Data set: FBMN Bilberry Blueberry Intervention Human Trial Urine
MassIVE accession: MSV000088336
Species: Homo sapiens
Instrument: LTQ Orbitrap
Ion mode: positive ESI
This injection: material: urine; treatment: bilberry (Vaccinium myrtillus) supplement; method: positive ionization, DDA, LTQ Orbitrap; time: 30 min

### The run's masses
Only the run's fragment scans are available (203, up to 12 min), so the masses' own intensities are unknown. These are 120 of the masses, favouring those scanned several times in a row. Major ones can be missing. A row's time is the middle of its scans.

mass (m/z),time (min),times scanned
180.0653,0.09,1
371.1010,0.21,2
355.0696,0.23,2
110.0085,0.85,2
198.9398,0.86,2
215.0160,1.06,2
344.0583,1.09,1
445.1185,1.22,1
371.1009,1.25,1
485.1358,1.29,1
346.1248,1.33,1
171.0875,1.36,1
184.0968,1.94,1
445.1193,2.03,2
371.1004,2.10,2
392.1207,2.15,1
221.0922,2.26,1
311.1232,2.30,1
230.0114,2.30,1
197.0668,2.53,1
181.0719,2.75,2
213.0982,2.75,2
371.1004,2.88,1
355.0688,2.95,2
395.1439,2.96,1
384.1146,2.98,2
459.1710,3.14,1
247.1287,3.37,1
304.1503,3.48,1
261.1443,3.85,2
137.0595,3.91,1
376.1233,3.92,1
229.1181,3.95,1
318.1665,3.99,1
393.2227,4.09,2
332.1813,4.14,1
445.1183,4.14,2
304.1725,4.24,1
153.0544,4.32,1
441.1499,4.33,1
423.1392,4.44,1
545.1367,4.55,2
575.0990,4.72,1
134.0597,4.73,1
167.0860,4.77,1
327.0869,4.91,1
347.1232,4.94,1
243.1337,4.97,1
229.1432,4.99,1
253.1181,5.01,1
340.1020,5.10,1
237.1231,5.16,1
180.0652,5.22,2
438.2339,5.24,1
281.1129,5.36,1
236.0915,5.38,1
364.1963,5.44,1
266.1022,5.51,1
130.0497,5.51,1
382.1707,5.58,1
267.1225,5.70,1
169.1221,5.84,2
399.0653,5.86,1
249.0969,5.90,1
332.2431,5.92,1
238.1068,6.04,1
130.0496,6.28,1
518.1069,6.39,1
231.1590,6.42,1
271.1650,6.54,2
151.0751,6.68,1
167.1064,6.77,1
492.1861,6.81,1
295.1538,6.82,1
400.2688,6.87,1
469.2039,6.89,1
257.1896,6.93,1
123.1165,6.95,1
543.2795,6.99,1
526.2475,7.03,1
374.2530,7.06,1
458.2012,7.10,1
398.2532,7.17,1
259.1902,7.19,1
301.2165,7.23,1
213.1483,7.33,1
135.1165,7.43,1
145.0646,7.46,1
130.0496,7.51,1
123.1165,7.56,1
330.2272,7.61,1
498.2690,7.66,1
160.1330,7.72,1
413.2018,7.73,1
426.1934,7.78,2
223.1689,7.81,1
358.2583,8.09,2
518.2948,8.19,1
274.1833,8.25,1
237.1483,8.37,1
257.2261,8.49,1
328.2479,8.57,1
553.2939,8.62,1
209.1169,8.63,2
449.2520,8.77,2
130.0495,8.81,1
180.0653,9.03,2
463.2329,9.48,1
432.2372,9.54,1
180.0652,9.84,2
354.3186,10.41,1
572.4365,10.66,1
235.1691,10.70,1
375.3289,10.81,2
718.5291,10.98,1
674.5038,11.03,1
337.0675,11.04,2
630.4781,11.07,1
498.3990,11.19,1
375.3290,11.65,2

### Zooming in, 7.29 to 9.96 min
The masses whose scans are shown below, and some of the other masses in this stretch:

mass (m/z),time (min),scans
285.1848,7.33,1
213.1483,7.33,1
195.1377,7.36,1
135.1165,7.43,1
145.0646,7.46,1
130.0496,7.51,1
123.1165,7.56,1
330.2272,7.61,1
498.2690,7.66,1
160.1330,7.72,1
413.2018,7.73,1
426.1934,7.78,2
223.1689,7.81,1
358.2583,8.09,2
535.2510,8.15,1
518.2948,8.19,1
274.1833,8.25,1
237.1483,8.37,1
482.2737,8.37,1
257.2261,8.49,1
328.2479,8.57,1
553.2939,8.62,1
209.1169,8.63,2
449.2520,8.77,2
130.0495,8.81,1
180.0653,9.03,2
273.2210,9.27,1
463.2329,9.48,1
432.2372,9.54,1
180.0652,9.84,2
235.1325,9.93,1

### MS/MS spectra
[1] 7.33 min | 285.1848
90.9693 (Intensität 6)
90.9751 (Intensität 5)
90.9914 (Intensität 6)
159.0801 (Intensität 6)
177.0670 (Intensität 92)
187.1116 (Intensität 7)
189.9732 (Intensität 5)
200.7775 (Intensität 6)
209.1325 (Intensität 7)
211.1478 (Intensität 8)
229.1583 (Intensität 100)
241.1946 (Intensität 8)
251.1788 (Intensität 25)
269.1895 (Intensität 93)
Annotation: Ion formula C19H25O2+; adduct and structure open.

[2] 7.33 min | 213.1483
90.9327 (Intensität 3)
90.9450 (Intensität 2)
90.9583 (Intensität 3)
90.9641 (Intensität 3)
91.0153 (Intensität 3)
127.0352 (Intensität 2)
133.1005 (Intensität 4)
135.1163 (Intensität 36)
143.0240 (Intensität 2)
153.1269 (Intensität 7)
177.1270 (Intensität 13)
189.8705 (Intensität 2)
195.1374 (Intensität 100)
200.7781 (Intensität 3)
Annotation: C12H21O3+; most likely C12H20O3 as [M+H]+. No structure assigned. Confidence 0.93.
Annotated peaks: 133.1005: C10H13+; 135.1163: C10H15+ (C2H6O3 lost); 153.1269: C10H17O+ (C2H4O2 lost); 177.1270: C12H17O+ (2 H2O lost); 195.1374: C12H19O2+ (H2O lost)
Possible structures for C12H20O3 [M+H]+ (probability): cucurbic acid, CCC=CCC1C(O)CCC1CC(=O)O: 0.26; other: 0.74

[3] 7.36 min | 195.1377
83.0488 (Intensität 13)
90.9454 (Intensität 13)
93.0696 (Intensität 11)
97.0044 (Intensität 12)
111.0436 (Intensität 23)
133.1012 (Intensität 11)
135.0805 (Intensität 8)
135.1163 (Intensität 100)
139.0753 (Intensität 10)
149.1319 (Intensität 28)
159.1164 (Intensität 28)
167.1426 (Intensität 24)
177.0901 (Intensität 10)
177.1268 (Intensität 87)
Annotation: Ion formula C12H19O2+; adduct and structure open. Confidence 1.00.
Annotated peaks: 83.0488: C5H7O+; 93.0696: C7H9+; 111.0436: C6H7O2+ (C6H12 lost); 133.1012: C10H13+ (C2H6O2 lost); 135.0805: C9H11O+ (C3H8O lost); 135.1163: C10H15+ (C2H4O2 lost); 139.0753: C8H11O2+ (C4H8 lost); 149.1319: C11H17+ (CH2O2 lost); 159.1164: C12H15+ (2 H2O lost); 167.1426: C11H19O+ (CO lost); 177.1268: C12H17O+ (H2O lost)

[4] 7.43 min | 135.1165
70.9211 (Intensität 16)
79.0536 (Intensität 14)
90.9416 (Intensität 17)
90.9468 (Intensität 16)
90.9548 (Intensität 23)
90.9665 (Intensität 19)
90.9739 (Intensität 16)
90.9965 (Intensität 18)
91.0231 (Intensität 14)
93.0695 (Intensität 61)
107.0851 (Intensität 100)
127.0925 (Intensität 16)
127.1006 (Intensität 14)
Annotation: Ion formula C10H15+; adduct and structure open. Confidence 0.98.
Annotated peaks: 79.0536: C6H7+ (C4H8 lost); 93.0695: C7H9+ (C3H6 lost); 107.0851: C8H11+ (C2H4 lost)

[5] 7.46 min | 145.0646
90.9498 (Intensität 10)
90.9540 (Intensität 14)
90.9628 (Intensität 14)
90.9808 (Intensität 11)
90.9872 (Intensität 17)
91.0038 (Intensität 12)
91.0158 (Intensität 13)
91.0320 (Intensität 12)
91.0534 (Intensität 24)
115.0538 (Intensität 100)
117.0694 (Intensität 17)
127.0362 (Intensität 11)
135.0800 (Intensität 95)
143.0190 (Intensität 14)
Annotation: Ion formula C10H9O+; adduct and structure open. Much of the strong signal is not assigned to this ion.

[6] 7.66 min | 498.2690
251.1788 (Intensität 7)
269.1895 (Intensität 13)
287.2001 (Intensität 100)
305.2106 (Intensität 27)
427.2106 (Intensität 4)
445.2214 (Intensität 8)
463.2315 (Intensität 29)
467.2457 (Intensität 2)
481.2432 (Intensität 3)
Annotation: C25H40NO9+; most likely C25H36O9 as [M+NH4]+. No structure assigned. Confidence 0.98. Likely class: Steroids and steroid derivatives.
Annotated peaks: 251.1788: C19H23+; 269.1895: C19H25O+; 287.2001: C19H27O2+; 305.2106: C19H29O3+; 445.2214: C25H33O7+ (2 H2O + NH3 lost); 463.2315: C25H35O8+ (H2O + NH3 lost)
Possible structures for C25H36O9 [M+NH4]+ (probability): 11-Oxo-androsterone glucuronide, CC12CC(=O)C3C(CCC4CC(OC5OC(C(=O)O)C(O)C(O)C5O)CCC43C)C1CCC2=O: 0.31; other: 0.69

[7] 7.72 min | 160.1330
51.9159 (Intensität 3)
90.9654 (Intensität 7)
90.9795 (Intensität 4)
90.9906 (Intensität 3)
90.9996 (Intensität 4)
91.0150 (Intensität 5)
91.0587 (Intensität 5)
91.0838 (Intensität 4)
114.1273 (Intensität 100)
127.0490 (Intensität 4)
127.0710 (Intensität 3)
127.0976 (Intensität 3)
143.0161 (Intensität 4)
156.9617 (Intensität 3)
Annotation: Ion formula C8H18NO2+; adduct and structure open. Confidence 1.00. Likely class: Carboxylic acids and derivatives.
Annotated peaks: 114.1273: C7H16N+ (CH2O2 lost)

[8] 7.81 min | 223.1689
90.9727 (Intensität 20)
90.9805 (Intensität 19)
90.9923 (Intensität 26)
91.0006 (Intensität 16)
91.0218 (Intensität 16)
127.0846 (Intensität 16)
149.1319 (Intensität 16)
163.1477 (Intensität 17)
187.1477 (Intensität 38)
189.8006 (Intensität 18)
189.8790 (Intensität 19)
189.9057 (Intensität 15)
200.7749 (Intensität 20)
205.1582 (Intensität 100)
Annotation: Ion formula C14H23O2+; adduct and structure open. Much of the strong signal is not assigned to this ion.

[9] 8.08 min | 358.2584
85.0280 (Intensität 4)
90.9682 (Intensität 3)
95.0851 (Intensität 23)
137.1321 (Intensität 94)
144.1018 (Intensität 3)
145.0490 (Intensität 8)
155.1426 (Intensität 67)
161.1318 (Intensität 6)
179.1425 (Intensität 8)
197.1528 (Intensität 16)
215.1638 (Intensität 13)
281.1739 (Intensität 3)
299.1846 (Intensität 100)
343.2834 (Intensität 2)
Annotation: Ion formula C19H36NO5+; adduct and structure open. Confidence 0.99.
Annotated peaks: 95.0851: C7H11+; 137.1321: C10H17+; 145.0490: C6H9O4+; 155.1426: C10H19O+; 161.1318: C12H17+; 179.1425: C12H19O+; 197.1528: C12H21O2+; 215.1638: C12H23O3+; 299.1846: C16H27O5+ (C3H9N lost)

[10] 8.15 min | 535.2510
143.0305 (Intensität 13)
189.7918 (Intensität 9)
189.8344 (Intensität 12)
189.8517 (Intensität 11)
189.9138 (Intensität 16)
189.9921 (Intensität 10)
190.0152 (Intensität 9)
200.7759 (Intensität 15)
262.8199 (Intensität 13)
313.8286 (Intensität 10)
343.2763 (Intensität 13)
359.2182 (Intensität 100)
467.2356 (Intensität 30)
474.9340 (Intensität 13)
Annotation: Tentative composition C26H40NaO10+. Much of the strong signal is not assigned to this ion.

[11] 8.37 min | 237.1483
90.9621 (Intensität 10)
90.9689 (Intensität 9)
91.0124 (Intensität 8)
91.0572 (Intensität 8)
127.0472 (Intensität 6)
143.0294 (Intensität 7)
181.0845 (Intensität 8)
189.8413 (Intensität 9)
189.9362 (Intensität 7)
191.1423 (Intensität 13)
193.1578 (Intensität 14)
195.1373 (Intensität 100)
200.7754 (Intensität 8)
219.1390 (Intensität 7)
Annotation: Ion formula C14H21O3+; adduct and structure open. Confidence 0.99.
Annotated peaks: 181.0845: C10H13O3+ (C4H8 lost); 191.1423: C13H19O+ (CH2O2 lost); 193.1578: C13H21O+ (CO2 lost); 195.1373: C12H19O2+ (C2H2O lost)

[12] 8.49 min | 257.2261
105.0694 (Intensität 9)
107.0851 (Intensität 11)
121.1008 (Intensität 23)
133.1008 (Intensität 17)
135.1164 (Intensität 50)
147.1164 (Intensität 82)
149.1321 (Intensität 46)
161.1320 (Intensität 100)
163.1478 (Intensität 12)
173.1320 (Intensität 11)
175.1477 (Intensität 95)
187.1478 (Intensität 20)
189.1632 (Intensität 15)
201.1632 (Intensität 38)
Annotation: Ion formula C19H29+; adduct and structure open. Confidence 1.00.
Annotated peaks: 105.0694: C8H9+; 107.0851: C8H11+; 121.1008: C9H13+; 133.1008: C10H13+; 135.1164: C10H15+; 147.1164: C11H15+; 149.1321: C11H17+; 161.1320: C12H17+ (C7H12 lost); 163.1478: C12H19+ (C7H10 lost); 173.1320: C13H17+ (C6H12 lost); 175.1477: C13H19+ (C6H10 lost); 187.1478: C14H19+ (C5H10 lost); 189.1632: C14H21+ (C5H8 lost); 201.1632: C15H21+ (C4H8 lost)
Possible structures (probability): Androstane-3,17-diol, CC12CCC3C(CCC4CC(O)CCC43C)C1CCC2O as [M+H-2H2O]+: 0.17; CC12CCCC1C1CC=C3CC(O)CCC3(C)C1CC2 as [M+H-H2O]+: 0.09; CC12CCCC=C1CCC1C2CCC2(C)C(O)CCC12 as [M+H-H2O]+: 0.09; other: 0.65

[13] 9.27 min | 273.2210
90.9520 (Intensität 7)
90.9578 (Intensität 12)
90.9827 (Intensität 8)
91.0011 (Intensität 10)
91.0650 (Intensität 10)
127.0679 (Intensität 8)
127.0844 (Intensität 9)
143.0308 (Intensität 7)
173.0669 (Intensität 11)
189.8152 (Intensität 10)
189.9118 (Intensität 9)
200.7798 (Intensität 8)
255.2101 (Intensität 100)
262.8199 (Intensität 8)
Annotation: Ion formula C19H29O+; adduct and structure open. Confidence 0.91.
Annotated peaks: 255.2101: C19H27+ (H2O lost)

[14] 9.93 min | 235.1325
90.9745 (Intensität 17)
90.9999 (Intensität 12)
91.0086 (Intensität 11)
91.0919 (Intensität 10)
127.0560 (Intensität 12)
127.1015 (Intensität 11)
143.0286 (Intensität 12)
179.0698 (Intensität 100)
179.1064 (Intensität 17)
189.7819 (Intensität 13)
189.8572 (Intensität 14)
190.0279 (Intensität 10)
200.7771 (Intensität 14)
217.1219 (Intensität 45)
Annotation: Ion formula C14H19O3+; adduct and structure open. Confidence 0.98.
Annotated peaks: 179.0698: C10H11O3+ (C4H8 lost); 179.1064: C11H15O2+ (C3H4O lost); 217.1219: C14H17O2+ (H2O lost)

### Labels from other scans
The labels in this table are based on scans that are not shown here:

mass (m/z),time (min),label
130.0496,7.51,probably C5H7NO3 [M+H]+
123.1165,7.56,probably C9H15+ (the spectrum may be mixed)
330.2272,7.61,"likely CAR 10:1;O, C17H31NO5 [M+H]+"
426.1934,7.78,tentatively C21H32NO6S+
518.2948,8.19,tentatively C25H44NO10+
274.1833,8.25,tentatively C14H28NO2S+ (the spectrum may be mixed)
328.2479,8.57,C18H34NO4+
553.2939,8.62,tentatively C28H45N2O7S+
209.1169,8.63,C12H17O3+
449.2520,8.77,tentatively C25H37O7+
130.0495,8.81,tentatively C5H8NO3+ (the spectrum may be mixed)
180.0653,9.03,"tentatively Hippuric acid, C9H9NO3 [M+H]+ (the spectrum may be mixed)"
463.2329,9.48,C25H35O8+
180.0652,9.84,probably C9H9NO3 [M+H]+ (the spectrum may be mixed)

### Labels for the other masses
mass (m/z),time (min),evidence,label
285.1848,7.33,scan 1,probably C19H25O2+
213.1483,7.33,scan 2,probably C12H20O3 [M+H]+
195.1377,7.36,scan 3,C12H19O2+
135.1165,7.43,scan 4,C10H15+
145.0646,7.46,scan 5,probably C10H9O+ (the spectrum may be mixed)
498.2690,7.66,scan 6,probably C25H36O9 [M+NH4]+
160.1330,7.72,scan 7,C8H18NO2+
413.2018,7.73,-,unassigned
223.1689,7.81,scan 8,probably C14H23O2+ (the spectrum may be mixed)
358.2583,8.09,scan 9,C19H36NO5+
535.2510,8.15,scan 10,tentatively C26H40NaO10+ (the spectrum may be mixed)
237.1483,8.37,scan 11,C14H21O3+
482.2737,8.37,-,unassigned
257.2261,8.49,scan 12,C19H29+
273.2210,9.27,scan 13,C19H29O+
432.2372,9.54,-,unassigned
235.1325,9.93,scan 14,C14H19O3+